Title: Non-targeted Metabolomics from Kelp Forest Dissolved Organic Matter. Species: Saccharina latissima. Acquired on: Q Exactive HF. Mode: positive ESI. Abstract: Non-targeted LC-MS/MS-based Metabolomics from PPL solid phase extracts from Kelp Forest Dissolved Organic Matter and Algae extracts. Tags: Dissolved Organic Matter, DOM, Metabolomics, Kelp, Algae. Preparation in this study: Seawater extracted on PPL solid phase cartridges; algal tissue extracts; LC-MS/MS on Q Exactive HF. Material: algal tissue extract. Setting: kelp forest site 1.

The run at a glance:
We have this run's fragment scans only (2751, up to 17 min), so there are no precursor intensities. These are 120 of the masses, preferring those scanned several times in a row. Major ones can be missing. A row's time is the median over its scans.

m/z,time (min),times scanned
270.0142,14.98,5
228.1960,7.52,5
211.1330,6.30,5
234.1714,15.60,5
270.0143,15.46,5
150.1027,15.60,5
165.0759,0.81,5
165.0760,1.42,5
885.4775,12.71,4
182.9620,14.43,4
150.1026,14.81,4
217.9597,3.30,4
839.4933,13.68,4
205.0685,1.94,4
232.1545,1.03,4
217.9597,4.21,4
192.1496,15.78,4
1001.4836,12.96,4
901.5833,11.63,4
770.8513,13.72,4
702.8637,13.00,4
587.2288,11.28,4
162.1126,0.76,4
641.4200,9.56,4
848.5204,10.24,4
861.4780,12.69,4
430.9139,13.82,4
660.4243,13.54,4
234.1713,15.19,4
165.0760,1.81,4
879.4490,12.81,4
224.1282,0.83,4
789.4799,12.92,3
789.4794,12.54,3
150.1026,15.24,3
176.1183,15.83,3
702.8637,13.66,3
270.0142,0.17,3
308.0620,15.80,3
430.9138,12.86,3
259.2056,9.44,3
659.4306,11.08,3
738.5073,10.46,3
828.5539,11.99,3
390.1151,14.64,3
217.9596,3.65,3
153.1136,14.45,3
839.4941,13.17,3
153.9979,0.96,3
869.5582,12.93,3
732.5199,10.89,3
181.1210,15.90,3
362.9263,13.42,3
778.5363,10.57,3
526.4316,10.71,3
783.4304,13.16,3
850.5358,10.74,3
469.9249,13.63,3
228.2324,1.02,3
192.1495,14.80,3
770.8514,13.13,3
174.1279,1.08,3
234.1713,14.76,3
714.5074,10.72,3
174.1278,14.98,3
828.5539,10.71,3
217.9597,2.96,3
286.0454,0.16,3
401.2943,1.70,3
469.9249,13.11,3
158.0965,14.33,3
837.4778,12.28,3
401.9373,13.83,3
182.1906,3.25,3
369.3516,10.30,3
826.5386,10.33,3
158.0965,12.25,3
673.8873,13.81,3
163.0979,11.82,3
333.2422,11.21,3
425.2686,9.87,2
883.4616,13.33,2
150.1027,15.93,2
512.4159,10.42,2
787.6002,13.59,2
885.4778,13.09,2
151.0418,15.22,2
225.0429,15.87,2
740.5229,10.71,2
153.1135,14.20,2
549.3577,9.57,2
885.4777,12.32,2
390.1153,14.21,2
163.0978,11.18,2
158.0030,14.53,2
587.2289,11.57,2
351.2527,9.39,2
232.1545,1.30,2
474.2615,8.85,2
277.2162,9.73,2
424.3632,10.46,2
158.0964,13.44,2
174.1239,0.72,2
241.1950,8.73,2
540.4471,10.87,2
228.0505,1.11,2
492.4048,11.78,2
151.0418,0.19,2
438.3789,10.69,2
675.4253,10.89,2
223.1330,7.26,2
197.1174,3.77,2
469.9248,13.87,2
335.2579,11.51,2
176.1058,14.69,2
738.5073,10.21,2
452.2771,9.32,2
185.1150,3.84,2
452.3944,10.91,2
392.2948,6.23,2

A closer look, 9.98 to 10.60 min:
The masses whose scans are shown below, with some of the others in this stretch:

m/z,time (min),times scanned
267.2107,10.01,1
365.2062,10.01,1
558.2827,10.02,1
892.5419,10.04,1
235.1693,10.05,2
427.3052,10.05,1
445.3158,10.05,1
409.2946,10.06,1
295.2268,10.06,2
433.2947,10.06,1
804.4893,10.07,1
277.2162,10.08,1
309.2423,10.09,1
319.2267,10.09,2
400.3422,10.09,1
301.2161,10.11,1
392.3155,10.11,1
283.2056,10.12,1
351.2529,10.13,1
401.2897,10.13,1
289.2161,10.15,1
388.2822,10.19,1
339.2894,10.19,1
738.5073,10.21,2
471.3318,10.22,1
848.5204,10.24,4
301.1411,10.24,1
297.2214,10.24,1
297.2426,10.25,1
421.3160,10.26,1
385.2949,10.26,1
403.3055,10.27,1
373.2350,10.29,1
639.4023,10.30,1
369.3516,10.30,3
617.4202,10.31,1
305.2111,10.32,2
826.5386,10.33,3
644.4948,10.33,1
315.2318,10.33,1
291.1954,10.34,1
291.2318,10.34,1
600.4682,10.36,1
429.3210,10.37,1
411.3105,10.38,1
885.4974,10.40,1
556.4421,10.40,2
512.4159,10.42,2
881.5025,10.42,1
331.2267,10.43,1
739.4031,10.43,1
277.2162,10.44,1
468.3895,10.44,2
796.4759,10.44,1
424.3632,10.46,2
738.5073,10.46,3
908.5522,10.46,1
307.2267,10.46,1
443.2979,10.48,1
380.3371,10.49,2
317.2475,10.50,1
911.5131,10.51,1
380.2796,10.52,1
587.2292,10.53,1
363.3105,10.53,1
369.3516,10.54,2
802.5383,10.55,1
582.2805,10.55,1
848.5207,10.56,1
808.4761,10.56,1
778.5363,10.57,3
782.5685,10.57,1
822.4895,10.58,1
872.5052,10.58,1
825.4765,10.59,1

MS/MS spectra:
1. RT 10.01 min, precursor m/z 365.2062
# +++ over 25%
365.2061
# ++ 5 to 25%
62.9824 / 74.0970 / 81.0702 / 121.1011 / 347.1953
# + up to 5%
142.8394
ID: Low-mass fragments fit 121.1011 C9H13+, 81.0702 C6H9+, 74.0970 C4H12N+. Formula: undetermined. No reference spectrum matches.

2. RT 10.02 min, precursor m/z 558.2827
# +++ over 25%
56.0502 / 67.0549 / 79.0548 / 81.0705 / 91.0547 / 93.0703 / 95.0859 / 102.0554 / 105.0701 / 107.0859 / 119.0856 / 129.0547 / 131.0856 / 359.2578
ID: Low-mass fragments fit 131.0856 C10H11+, 129.0547 C6H9O3+, 119.0856 C9H11+, 107.0859 C8H11+, 105.0701 C8H9+, 102.0554 C4H8NO2+, 95.0859 C7H11+, 93.0703 C7H9+, 91.0547 C7H7+, 81.0705 C6H9+, 79.0548 C6H7+, 67.0549 C5H7+, 56.0502 C3H6N+. Formula: undetermined. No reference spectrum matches.

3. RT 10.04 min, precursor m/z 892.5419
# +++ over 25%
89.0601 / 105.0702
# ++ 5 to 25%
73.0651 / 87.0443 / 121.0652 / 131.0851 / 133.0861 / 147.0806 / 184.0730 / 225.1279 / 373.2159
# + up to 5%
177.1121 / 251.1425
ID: C48H78NO14+; most likely C48H74O14 as [M+NH4]+. No structure assigned. Confidence 0.93.
Assigned peaks:
73.0651 C4H9O+
87.0443 C4H7O2+
105.0702 C8H9+
121.0652 C8H9O+
131.0851 C10H11+
147.0806 C10H11O+
225.1279 C16H17O+

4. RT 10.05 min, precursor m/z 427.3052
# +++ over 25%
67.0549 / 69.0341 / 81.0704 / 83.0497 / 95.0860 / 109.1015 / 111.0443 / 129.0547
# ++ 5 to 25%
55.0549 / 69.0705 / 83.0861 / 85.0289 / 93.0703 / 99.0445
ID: The ion is C24H43O6+. Confidence 0.96.
Assigned peaks:
55.0549 C4H7+
67.0549 C5H7+
69.0341 C4H5O+
69.0705 C5H9+
81.0704 C6H9+
83.0497 C5H7O+
83.0861 C6H11+
85.0289 C4H5O2+
93.0703 C7H9+
95.0860 C7H11+
99.0445 C5H7O2+
109.1015 C8H13+
111.0443 C6H7O2+
129.0547 C6H9O3+
Chance of each structure:
CCCCCC=CCC=CCCCCCCCC(=O)OC(CO)C1OCC(O)C1O as [M+H]+ (9%)
CCCCCCC(O)CC=CCCCCCCCC(=O)OC(CO)C1OCC(O)C1O as [M+H-H2O]+ (4%)
not listed (87%)

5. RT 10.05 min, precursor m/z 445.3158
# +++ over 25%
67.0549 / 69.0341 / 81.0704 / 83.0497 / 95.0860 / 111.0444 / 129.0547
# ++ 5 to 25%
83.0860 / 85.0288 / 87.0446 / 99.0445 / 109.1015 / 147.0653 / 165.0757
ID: A weak lead: FA 18:2 ester of mannitol, C24H44O7, [M+H]+. Confidence 0.51.
Assigned peaks:
67.0549 C5H7+
69.0341 C4H5O+
81.0704 C6H9+
83.0497 C5H7O+
83.0860 C6H11+
85.0288 C4H5O2+
87.0446 C4H7O2+
95.0860 C7H11+
99.0445 C5H7O2+
109.1015 C8H13+
111.0444 C6H7O2+
129.0547 C6H9O3+
147.0653 C6H11O4+
165.0757 C6H13O5+

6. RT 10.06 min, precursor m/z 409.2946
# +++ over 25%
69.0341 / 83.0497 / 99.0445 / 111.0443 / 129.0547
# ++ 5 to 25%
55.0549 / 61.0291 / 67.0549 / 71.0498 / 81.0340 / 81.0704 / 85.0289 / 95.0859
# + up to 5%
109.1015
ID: Comes out with scan 5, and the two masses fit one molecule, C24H44O7, as [M+H]+ there and [M+H-2H2O]+ here. That would make the ion C24H41O5+.
Assigned peaks:
55.0549 C4H7+
61.0291 C2H5O2+
67.0549 C5H7+
69.0341 C4H5O+
71.0498 C4H7O+
81.0340 C5H5O+
81.0704 C6H9+
83.0497 C5H7O+
85.0289 C4H5O2+
95.0859 C7H11+
99.0445 C5H7O2+
109.1015 C8H13+
111.0443 C6H7O2+
129.0547 C6H9O3+

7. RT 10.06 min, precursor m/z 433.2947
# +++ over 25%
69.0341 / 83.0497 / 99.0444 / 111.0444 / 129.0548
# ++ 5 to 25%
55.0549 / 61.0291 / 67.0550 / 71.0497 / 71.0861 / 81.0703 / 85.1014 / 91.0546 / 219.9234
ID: Best ion formula, uncertain: C26H41O5+. This spectrum alone may not be enough to confirm it. Confidence 0.59.
Assigned peaks:
55.0549 C4H7+
61.0291 C2H5O2+
67.0550 C5H7+
69.0341 C4H5O+
71.0497 C4H7O+
71.0861 C5H11+
81.0703 C6H9+
83.0497 C5H7O+
85.1014 C6H13+
91.0546 C7H7+
99.0444 C5H7O2+
111.0444 C6H7O2+
129.0548 C6H9O3+

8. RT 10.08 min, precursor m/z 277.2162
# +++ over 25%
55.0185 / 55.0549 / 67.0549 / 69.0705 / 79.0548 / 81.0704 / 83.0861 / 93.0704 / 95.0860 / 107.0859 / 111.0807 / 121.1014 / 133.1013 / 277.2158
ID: The ion is C18H29O2+. Confidence 1.00.
Assigned peaks:
55.0185 C3H3O+
55.0549 C4H7+
67.0549 C5H7+
69.0705 C5H9+
79.0548 C6H7+ (loss of C12H22O2)
81.0704 C6H9+ (loss of C12H20O2)
83.0861 C6H11+ (loss of C12H18O2)
93.0704 C7H9+ (loss of C11H20O2)
95.0860 C7H11+ (loss of C11H18O2)
107.0859 C8H11+ (loss of C10H18O2)
111.0807 C7H11O+ (loss of C11H18O)
121.1014 C9H13+ (loss of C9H16O2)
133.1013 C10H13+ (loss of C8H16O2)
277.2158 C18H29O2+ (precursor)

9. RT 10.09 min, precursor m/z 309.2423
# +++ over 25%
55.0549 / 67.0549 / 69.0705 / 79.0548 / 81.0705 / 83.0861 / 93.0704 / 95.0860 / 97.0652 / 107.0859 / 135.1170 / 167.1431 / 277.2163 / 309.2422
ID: The ion is C19H33O3+. Confidence 1.00.
Assigned peaks:
55.0549 C4H7+
67.0549 C5H7+
69.0705 C5H9+
79.0548 C6H7+
81.0705 C6H9+
83.0861 C6H11+
93.0704 C7H9+
95.0860 C7H11+
97.0652 C6H9O+
107.0859 C8H11+
135.1170 C10H15+ (loss of C9H18O3)
167.1431 C11H19O+ (loss of C8H14O2)
277.2163 C18H29O2+ (loss of CH4O)
309.2422 C19H33O3+ (precursor)

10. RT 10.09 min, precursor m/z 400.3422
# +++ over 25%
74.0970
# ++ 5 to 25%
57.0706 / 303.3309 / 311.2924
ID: The ion is C23H46NO4+. Confidence 0.99.
Assigned peaks:
57.0706 C4H9+
74.0970 C4H12N+

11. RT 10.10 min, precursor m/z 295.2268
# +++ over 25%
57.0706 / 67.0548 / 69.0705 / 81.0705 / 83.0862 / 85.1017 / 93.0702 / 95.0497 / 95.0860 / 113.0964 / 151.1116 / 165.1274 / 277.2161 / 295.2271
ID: C18H31O3+; most likely C18H30O3 as [M+H]+. No structure assigned. Confidence 0.70.
Assigned peaks:
57.0706 C4H9+
67.0548 C5H7+
69.0705 C5H9+
81.0705 C6H9+
83.0862 C6H11+
85.1017 C6H13+
93.0702 C7H9+
95.0497 C6H7O+
95.0860 C7H11+
113.0964 C7H13O+ (loss of C11H18O2)
151.1116 C10H15O+ (loss of C8H16O2)
165.1274 C11H17O+ (loss of C7H14O2)
295.2271 C18H31O3+ (precursor)
Chance of each structure for C18H30O3 [M+H]+:
8-(5-hexylfuran-2-yl)octanoic acid, CCCCCCc1ccc(CCCCCCCC(=O)O)o1 (23%)
not listed (77%)

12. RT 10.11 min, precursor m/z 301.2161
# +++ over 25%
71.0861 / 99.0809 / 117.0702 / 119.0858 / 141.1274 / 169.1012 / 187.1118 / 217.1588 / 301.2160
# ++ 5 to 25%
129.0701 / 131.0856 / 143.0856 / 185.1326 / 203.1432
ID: The ion is C20H29O2+. Confidence 0.99.
Assigned peaks:
71.0861 C5H11+
99.0809 C6H11O+
117.0702 C9H9+ (loss of C11H20O2)
119.0858 C9H11+ (loss of C11H18O2)
129.0701 C10H9+ (loss of C10H20O2)
131.0856 C10H11+ (loss of C10H18O2)
141.1274 C9H17O+ (loss of C11H12O)
143.0856 C11H11+ (loss of C9H18O2)
169.1012 C13H13+ (loss of C7H16O2)
185.1326 C14H17+ (loss of C6H12O2)
187.1118 C13H15O+ (loss of C7H14O)
203.1432 C14H19O+ (loss of C6H10O)
217.1588 C15H21O+ (loss of C5H8O)
301.2160 C20H29O2+ (precursor)

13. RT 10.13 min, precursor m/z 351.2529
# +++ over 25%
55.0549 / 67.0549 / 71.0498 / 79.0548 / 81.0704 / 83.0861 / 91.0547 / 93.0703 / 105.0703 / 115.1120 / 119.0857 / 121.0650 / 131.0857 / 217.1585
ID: A weak lead: FA 20:4;O2 methyl ester, C21H34O4, [M+H]+. Confidence 0.50.
Assigned peaks:
55.0549 C4H7+
67.0549 C5H7+
71.0498 C4H7O+
79.0548 C6H7+
81.0704 C6H9+
83.0861 C6H11+
91.0547 C7H7+
93.0703 C7H9+
105.0703 C8H9+
115.1120 C7H15O+
119.0857 C9H11+
121.0650 C8H9O+
131.0857 C10H11+
217.1585 C15H21O+ (loss of C6H14O3)

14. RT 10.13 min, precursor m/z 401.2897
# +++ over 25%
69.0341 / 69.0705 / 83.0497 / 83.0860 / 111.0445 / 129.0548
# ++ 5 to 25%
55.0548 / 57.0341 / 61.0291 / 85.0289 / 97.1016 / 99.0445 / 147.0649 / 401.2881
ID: The ion is C22H41O6+. Confidence 0.98.
Assigned peaks:
55.0548 C4H7+
57.0341 C3H5O+
61.0291 C2H5O2+
69.0341 C4H5O+
69.0705 C5H9+
83.0497 C5H7O+
83.0860 C6H11+
85.0289 C4H5O2+
97.1016 C7H13+
99.0445 C5H7O2+
111.0445 C6H7O2+
129.0548 C6H9O3+
147.0649 C6H11O4+
401.2881 C22H41O6+ (precursor)

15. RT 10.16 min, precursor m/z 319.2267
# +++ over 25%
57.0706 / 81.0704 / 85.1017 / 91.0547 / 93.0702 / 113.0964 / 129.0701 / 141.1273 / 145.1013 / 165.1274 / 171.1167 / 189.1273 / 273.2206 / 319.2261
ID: The ion is C20H31O3+. Confidence 1.00.
Assigned peaks:
57.0706 C4H9+
81.0704 C6H9+
85.1017 C6H13+
91.0547 C7H7+
93.0702 C7H9+
113.0964 C7H13O+
129.0701 C10H9+ (loss of C10H22O3)
141.1273 C9H17O+ (loss of C11H14O2)
145.1013 C11H13+ (loss of C9H18O3)
165.1274 C11H17O+ (loss of C9H14O2)
171.1167 C13H15+ (loss of C7H16O3)
189.1273 C13H17O+ (loss of C7H14O2)
319.2261 C20H31O3+ (precursor)

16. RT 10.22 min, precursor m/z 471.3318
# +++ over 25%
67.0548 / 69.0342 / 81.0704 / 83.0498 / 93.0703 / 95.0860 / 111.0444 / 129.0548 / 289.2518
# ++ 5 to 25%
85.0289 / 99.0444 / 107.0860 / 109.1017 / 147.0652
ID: Best ion formula, uncertain: C26H47O7+. Confidence 0.54.
Assigned peaks:
67.0548 C5H7+
69.0342 C4H5O+
81.0704 C6H9+
83.0498 C5H7O+
85.0289 C4H5O2+
93.0703 C7H9+
95.0860 C7H11+
99.0444 C5H7O2+
107.0860 C8H11+
109.1017 C8H13+
111.0444 C6H7O2+
129.0548 C6H9O3+
147.0652 C6H11O4+

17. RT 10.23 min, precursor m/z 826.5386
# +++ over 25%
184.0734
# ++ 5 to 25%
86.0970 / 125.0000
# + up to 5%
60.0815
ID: Lipid: PC 40:10 (C48H76NO8P, [M+H]+).
Assigned peaks:
60.0815 C3H10N+
86.0970 C5H12N+
125.0000 C2H6O4P+
184.0734 C5H15NO4P+

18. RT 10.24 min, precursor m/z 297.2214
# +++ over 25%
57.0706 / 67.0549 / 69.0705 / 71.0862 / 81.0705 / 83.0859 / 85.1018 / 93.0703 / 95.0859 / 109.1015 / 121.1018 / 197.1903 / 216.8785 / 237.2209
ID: Best ion formula, uncertain: C21H29O+. Confidence 0.84.
Assigned peaks:
57.0706 C4H9+
67.0549 C5H7+
69.0705 C5H9+
71.0862 C5H11+
81.0705 C6H9+
83.0859 C6H11+
85.1018 C6H13+
93.0703 C7H9+
95.0859 C7H11+
109.1015 C8H13+ (loss of C13H16O)
121.1018 C9H13+ (loss of C12H16O)
197.1903 C13H25O+ (loss of C8H4)

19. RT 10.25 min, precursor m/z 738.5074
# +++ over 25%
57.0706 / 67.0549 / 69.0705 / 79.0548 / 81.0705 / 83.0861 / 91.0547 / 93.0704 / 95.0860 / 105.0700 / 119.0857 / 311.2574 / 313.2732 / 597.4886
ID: The ion is C41H73NO8P+. Confidence 1.00. Likely class: Glycerophospholipids.
Assigned peaks:
57.0706 C4H9+
67.0549 C5H7+
69.0705 C5H9+
79.0548 C6H7+
81.0705 C6H9+
83.0861 C6H11+
91.0547 C7H7+
93.0704 C7H9+
95.0860 C7H11+
105.0700 C8H9+
119.0857 C9H11+
597.4886 C39H65O4+ (loss of C2H8NO4P)

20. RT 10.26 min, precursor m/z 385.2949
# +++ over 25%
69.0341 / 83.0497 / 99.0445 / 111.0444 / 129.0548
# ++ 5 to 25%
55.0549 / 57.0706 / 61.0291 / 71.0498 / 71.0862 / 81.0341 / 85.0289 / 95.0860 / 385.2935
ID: [M+H-H2O]+ of C22H42O6; a weak lead is Span 40, CCCCCCCCCCCCCCCC(=O)OCC(O)C1OCC(O)C1O or something close to it. Confidence 0.64.
Assigned peaks:
55.0549 C4H7+
57.0706 C4H9+
61.0291 C2H5O2+
69.0341 C4H5O+
71.0498 C4H7O+
71.0862 C5H11+
81.0341 C5H5O+
83.0497 C5H7O+
85.0289 C4H5O2+
95.0860 C7H11+
99.0445 C5H7O2+
111.0444 C6H7O2+
129.0548 C6H9O3+
385.2935 C22H41O5+ (precursor)

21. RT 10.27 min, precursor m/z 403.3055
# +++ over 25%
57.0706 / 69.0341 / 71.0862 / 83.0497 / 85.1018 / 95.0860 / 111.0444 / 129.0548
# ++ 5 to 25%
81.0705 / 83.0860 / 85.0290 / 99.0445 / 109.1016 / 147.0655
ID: Elutes with scan 20, and the two masses fit one molecule, C22H42O6, as [M+H-H2O]+ there and [M+H]+ here. [M+H]+ of C22H42O6; a weak lead is Span 40, CCCCCCCCCCCCCCCC(=O)OCC(O)C1OCC(O)C1O or something close to it. Confidence 0.66. Likely class: Fatty Acyls.
Assigned peaks:
57.0706 C4H9+
69.0341 C4H5O+
71.0862 C5H11+
81.0705 C6H9+
83.0497 C5H7O+
83.0860 C6H11+
85.0290 C4H5O2+
85.1018 C6H13+
95.0860 C7H11+
99.0445 C5H7O2+
109.1016 C8H13+
111.0444 C6H7O2+
129.0548 C6H9O3+
147.0655 C6H11O4+

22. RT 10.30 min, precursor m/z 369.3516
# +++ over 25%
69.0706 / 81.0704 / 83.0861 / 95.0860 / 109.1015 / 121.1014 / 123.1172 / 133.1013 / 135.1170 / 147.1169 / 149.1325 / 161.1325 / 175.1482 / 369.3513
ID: The ion is C27H45+. Confidence 1.00.
Assigned peaks:
69.0706 C5H9+
81.0704 C6H9+
83.0861 C6H11+
95.0860 C7H11+
109.1015 C8H13+
121.1014 C9H13+
123.1172 C9H15+
133.1013 C10H13+
135.1170 C10H15+
147.1169 C11H15+
149.1325 C11H17+
161.1325 C12H17+
175.1482 C13H19+ (loss of C14H26)
369.3513 C27H45+ (precursor)

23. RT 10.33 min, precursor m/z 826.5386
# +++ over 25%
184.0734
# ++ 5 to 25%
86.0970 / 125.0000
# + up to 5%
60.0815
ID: Fragments are those of a phosphatidylcholine. Mass fits PC 40:10, C48H76NO8P, as [M+H]+. Sum composition; the individual chains are not resolved.
Assigned peaks:
60.0815 C3H10N+
86.0970 C5H12N+
125.0000 C2H6O4P+
184.0734 C5H15NO4P+

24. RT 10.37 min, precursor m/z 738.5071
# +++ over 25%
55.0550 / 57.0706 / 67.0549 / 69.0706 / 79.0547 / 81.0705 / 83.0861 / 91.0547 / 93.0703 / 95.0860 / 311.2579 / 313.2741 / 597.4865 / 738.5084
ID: The ion is C41H73NO8P+. Confidence 1.00. Likely class: Glycerophospholipids.
Assigned peaks:
55.0550 C4H7+
57.0706 C4H9+
67.0549 C5H7+
69.0706 C5H9+
79.0547 C6H7+
81.0705 C6H9+
83.0861 C6H11+
91.0547 C7H7+
93.0703 C7H9+
95.0860 C7H11+
313.2741 C19H37O3+
738.5084 C41H73NO8P+ (precursor)

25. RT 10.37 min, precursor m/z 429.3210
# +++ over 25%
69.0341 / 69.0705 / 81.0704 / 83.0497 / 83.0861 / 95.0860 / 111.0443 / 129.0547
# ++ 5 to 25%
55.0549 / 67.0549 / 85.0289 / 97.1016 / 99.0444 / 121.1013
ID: [M+H]+ of C24H44O6; a weak lead is Sorbitan monooleate, CCCCCCCCC=CCCCCCCCC(=O)OCC(O)C1OCC(O)C1O or something close to it. Confidence 0.65.
Assigned peaks:
55.0549 C4H7+
67.0549 C5H7+
69.0341 C4H5O+
69.0705 C5H9+
81.0704 C6H9+
83.0497 C5H7O+
83.0861 C6H11+
85.0289 C4H5O2+
95.0860 C7H11+
97.1016 C7H13+
99.0444 C5H7O2+
111.0443 C6H7O2+
121.1013 C9H13+
129.0547 C6H9O3+

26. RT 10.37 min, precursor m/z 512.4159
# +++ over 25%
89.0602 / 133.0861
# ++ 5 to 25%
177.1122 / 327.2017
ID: C26H58NO8+; most likely C26H54O8 as [M+NH4]+. No structure assigned. Confidence 0.96.
Assigned peaks:
89.0602 C4H9O2+
133.0861 C6H13O3+
177.1122 C8H17O4+
327.2017 C14H31O8+ (loss of C12H27N)

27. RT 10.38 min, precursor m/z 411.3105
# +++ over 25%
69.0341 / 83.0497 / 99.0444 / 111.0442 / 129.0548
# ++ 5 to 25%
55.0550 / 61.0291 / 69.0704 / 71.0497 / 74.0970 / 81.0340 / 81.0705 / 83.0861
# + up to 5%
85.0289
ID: Comes out with scan 25, and together they fit one molecule, C24H44O6, as [M+H]+ there and [M+H-H2O]+ here. [M+H-H2O]+ of C24H44O6; a weak lead is Sorbitan monooleate, CCCCCCCCC=CCCCCCCCC(=O)OCC(O)C1OCC(O)C1O or something close to it. Confidence 0.52.
Assigned peaks:
55.0550 C4H7+
61.0291 C2H5O2+
69.0341 C4H5O+
69.0704 C5H9+
71.0497 C4H7O+
81.0340 C5H5O+
81.0705 C6H9+
83.0497 C5H7O+
83.0861 C6H11+
85.0289 C4H5O2+
99.0444 C5H7O2+
111.0442 C6H7O2+
129.0548 C6H9O3+
Chance of each structure:
Sorbitan monooleate, CCCCCCCCC=CCCCCCCCC(=O)OCC(O)C1OCC(O)C1O as [M+H-H2O]+ (42%)
CCCCCCCCC=CCCCCCCCC(=O)OC1COC2C(O)COC12 as [M+H]+ (22%)
CCCCCCCCC=CCCCCCCCC(=O)OC(CO)C1OCC(O)C1O as [M+H-H2O]+ (5%)
not listed (31%)

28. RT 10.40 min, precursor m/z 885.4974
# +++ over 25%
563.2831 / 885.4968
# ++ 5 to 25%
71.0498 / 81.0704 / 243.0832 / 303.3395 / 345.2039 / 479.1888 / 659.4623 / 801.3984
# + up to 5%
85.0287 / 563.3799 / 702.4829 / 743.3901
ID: Low-mass fragments fit 85.0287 C4H5O2+, 81.0704 C6H9+, 71.0498 C4H7O+. Formula: undetermined. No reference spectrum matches.

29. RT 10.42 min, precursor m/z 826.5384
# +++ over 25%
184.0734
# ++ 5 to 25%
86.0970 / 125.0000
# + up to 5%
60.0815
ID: PC 40:10, C48H76NO8P, [M+H]+; phosphatidylcholine by its class-specific fragments.
Assigned peaks:
60.0815 C3H10N+
86.0970 C5H12N+
125.0000 C2H6O4P+
184.0734 C5H15NO4P+

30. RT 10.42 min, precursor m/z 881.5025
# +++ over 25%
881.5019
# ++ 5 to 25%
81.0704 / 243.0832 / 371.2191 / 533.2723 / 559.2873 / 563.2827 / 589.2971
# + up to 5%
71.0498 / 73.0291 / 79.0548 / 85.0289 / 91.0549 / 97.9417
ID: Low-mass fragments fit 91.0549 C7H7+, 85.0289 C4H5O2+, 81.0704 C6H9+, 79.0548 C6H7+, 73.0291 C3H5O2+, 71.0498 C4H7O+. Formula: undetermined. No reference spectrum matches.

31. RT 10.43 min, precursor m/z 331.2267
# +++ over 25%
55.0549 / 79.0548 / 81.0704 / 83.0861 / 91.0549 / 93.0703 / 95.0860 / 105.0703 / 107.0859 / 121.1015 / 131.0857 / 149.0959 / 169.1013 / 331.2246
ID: C21H31O3+; most likely C21H30O3 as [M+H]+. No structure assigned. Confidence 0.74.
Assigned peaks:
55.0549 C4H7+
79.0548 C6H7+
81.0704 C6H9+
83.0861 C6H11+
91.0549 C7H7+
93.0703 C7H9+
95.0860 C7H11+
105.0703 C8H9+
107.0859 C8H11+
121.1015 C9H13+
131.0857 C10H11+
149.0959 C10H13O+ (loss of C11H18O2)
169.1013 C13H13+ (loss of C8H18O3)
331.2246 C21H31O3+ (precursor)

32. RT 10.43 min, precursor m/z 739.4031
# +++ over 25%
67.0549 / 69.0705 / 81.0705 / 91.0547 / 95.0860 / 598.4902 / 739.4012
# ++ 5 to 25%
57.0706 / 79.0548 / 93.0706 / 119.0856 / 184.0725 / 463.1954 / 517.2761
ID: Low-mass fragments fit 119.0856 C9H11+, 95.0860 C7H11+, 93.0706 C7H9+, 91.0547 C7H7+, 81.0705 C6H9+, 79.0548 C6H7+, 69.0705 C5H9+, 67.0549 C5H7+. Formula: undetermined. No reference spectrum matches.

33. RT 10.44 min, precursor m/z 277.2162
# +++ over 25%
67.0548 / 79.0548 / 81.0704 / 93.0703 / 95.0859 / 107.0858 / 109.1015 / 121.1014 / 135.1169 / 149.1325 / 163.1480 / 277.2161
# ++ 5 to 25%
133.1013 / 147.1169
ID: The ion is C18H29O2+. Confidence 1.00.
Assigned peaks:
67.0548 C5H7+
79.0548 C6H7+ (loss of C12H22O2)
81.0704 C6H9+ (loss of C12H20O2)
93.0703 C7H9+ (loss of C11H20O2)
95.0859 C7H11+ (loss of C11H18O2)
107.0858 C8H11+ (loss of C10H18O2)
109.1015 C8H13+ (loss of C10H16O2)
121.1014 C9H13+ (loss of C9H16O2)
133.1013 C10H13+ (loss of C8H16O2)
135.1169 C10H15+ (loss of C8H14O2)
147.1169 C11H15+ (loss of C7H14O2)
149.1325 C11H17+ (loss of C7H12O2)
163.1480 C12H19+ (loss of C6H10O2)
277.2161 C18H29O2+ (precursor)

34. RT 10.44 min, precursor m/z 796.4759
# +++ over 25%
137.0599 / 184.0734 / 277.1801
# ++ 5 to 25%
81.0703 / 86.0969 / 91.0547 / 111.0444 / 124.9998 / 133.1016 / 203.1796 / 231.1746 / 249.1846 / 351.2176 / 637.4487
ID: Best ion formula, uncertain: C42H71NO11P+. Confidence 0.53.
Assigned peaks:
81.0703 C6H9+
86.0969 C5H12N+
91.0547 C7H7+
111.0444 C6H7O2+
124.9998 C2H6O4P+
133.1016 C10H13+
137.0599 C8H9O2+
184.0734 C5H15NO4P+
203.1796 C15H23+
231.1746 C16H23O+
277.1801 C17H25O3+
351.2176 C20H31O5+
637.4487 C40H61O6+

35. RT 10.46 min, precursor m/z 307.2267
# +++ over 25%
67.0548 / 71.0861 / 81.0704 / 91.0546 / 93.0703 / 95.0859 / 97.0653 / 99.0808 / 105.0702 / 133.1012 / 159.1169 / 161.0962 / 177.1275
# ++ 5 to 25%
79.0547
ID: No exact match. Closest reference: FA 18:3;O ([M+H]+ 295.2268), shifted by +12.0000 (+C). That gives C19H30O3 ([M+H]+). The link is tentative.
Assigned peaks:
67.0548 C5H7+
71.0861 C5H11+
79.0547 C6H7+
81.0704 C6H9+
91.0546 C7H7+
93.0703 C7H9+
95.0859 C7H11+
97.0653 C6H9O+
99.0808 C6H11O+
105.0702 C8H9+
133.1012 C10H13+ (loss of C9H18O3)
159.1169 C12H15+ (loss of C7H16O3)
177.1275 C12H17O+ (loss of C7H14O2)

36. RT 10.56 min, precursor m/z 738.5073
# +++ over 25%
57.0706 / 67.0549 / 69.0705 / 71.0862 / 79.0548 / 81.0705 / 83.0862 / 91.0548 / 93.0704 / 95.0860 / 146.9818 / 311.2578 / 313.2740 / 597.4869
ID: The ion is C41H73NO8P+. Confidence 1.00.
Assigned peaks:
57.0706 C4H9+
67.0549 C5H7+
69.0705 C5H9+
71.0862 C5H11+
79.0548 C6H7+
81.0705 C6H9+
83.0862 C6H11+
91.0548 C7H7+
93.0704 C7H9+
95.0860 C7H11+
313.2740 C19H37O3+

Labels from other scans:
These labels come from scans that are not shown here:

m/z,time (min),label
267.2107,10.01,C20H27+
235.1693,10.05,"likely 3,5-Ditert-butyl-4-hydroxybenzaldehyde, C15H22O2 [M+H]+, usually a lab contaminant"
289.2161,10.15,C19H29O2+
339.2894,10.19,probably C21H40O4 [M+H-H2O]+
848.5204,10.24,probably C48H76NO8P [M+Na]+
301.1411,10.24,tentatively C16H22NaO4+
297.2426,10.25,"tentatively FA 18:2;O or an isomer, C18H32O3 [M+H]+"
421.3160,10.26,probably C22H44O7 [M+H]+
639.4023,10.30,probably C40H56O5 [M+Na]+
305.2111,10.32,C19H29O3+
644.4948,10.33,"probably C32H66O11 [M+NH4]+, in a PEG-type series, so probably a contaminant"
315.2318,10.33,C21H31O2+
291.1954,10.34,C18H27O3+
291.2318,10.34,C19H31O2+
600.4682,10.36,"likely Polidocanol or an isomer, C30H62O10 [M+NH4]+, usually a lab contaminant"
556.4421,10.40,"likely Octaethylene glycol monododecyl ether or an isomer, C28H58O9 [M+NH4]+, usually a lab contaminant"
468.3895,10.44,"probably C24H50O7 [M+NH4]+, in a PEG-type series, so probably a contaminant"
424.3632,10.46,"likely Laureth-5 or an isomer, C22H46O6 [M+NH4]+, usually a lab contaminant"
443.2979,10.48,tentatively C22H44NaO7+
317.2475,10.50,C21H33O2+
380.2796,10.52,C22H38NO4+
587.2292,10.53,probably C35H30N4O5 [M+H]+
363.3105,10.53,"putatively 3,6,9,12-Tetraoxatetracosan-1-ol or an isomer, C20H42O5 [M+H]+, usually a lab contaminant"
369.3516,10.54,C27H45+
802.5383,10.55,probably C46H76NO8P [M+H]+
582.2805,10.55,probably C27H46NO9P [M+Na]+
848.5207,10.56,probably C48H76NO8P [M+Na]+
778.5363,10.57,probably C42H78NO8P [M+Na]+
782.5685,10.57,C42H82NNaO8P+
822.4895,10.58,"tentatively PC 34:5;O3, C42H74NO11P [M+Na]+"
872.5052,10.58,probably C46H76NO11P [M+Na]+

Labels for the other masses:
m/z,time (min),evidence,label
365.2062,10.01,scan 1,unassigned
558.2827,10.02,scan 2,unassigned
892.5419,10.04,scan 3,probably C48H74O14 [M+NH4]+
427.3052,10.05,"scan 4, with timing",probably [M+H-H2O]+ of the molecule that gives 445.3158 (tentatively FA 18:2 ester of mannitol)
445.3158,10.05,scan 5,"tentatively FA 18:2 ester of mannitol, C24H44O7 [M+H]+"
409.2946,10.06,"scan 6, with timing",probably [M+H-2H2O]+ of the molecule that gives 445.3158 (tentatively FA 18:2 ester of mannitol)
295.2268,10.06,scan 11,probably C18H30O3 [M+H]+
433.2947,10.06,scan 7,tentatively C26H41O5+
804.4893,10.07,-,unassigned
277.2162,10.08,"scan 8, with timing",probably [M+H-H2O]+ of the molecule that gives 295.2268 (C18H30O3)
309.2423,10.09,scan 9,C19H33O3+
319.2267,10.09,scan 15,C20H31O3+
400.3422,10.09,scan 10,C23H46NO4+
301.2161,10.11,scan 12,C20H29O2+
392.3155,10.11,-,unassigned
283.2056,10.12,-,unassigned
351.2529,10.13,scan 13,"tentatively FA 20:4;O2 methyl ester, C21H34O4 [M+H]+"
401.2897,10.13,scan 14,C22H41O6+
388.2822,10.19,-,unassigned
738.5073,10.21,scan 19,C41H73NO8P+
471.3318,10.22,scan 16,tentatively C26H47O7+
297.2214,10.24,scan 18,tentatively C21H29O+
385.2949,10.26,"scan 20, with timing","probably [M+H-H2O]+ of the molecule that gives 403.3055 (tentatively Span 40 or an isomer), usually a lab contaminant"
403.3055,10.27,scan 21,"tentatively Span 40 or an isomer, C22H42O6 [M+H]+, usually a lab contaminant"
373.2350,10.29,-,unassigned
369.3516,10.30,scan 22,C27H45+
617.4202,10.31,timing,probably [M+H]+ of the molecule that gives 639.4023 (C40H56O5)
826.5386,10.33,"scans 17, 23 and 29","PC 40:10, C48H76NO8P [M+H]+"
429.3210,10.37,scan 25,"tentatively Sorbitan monooleate or an isomer, C24H44O6 [M+H]+, usually a lab contaminant"
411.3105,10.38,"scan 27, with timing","probably [M+H-H2O]+ of the molecule that gives 429.3210 (tentatively Sorbitan monooleate or an isomer), usually a lab contaminant"
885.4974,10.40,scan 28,unassigned
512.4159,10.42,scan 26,"probably C26H54O8 [M+NH4]+, in a PEG-type series, so probably a contaminant"
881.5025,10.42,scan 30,unassigned
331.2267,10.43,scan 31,probably C21H30O3 [M+H]+
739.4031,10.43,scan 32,unassigned
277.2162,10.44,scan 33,C18H29O2+
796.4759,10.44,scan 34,tentatively C42H71NO11P+
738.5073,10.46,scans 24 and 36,C41H73NO8P+
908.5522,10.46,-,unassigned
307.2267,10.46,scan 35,probably C19H30O3 [M+H]+
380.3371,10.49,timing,"probably [M+NH4]+ of the molecule that gives 363.3105 (putatively 3,6,9,12-Tetraoxatetracosan-1-ol or an isomer), usually a lab contaminant"
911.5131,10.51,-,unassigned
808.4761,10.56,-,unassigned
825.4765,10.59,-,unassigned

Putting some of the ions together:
- At 10.05 min, 3 masses probably come from one molecule, tentatively FA 18:2 ester of mannitol (C24H44O7): 445.3158 [M+H]+, 427.3052 [M+H-H2O]+ and 409.2946 [M+H-2H2O]+.
- At 10.06 min, 2 masses probably come from one molecule, C18H30O3: 295.2268 [M+H]+ and 277.2162 [M+H-H2O]+.
- At 10.27 min, 2 masses probably come from one molecule, tentatively Span 40 or an isomer (C22H42O6), usually a lab contaminant: 403.3055 [M+H]+ and 385.2949 [M+H-H2O]+.
- At 10.30 min, 2 masses probably come from one molecule, C40H56O5: 639.4023 [M+Na]+ and 617.4202 [M+H]+.
- At 10.37 min, 2 masses probably come from one molecule, tentatively Sorbitan monooleate or an isomer (C24H44O6), usually a lab contaminant: 429.3210 [M+H]+ and 411.3105 [M+H-H2O]+.
- At 10.53 min, 2 masses probably come from one molecule, putatively 3,6,9,12-Tetraoxatetracosan-1-ol or an isomer (C20H42O5), usually a lab contaminant: 363.3105 [M+H]+ and 380.3371 [M+NH4]+.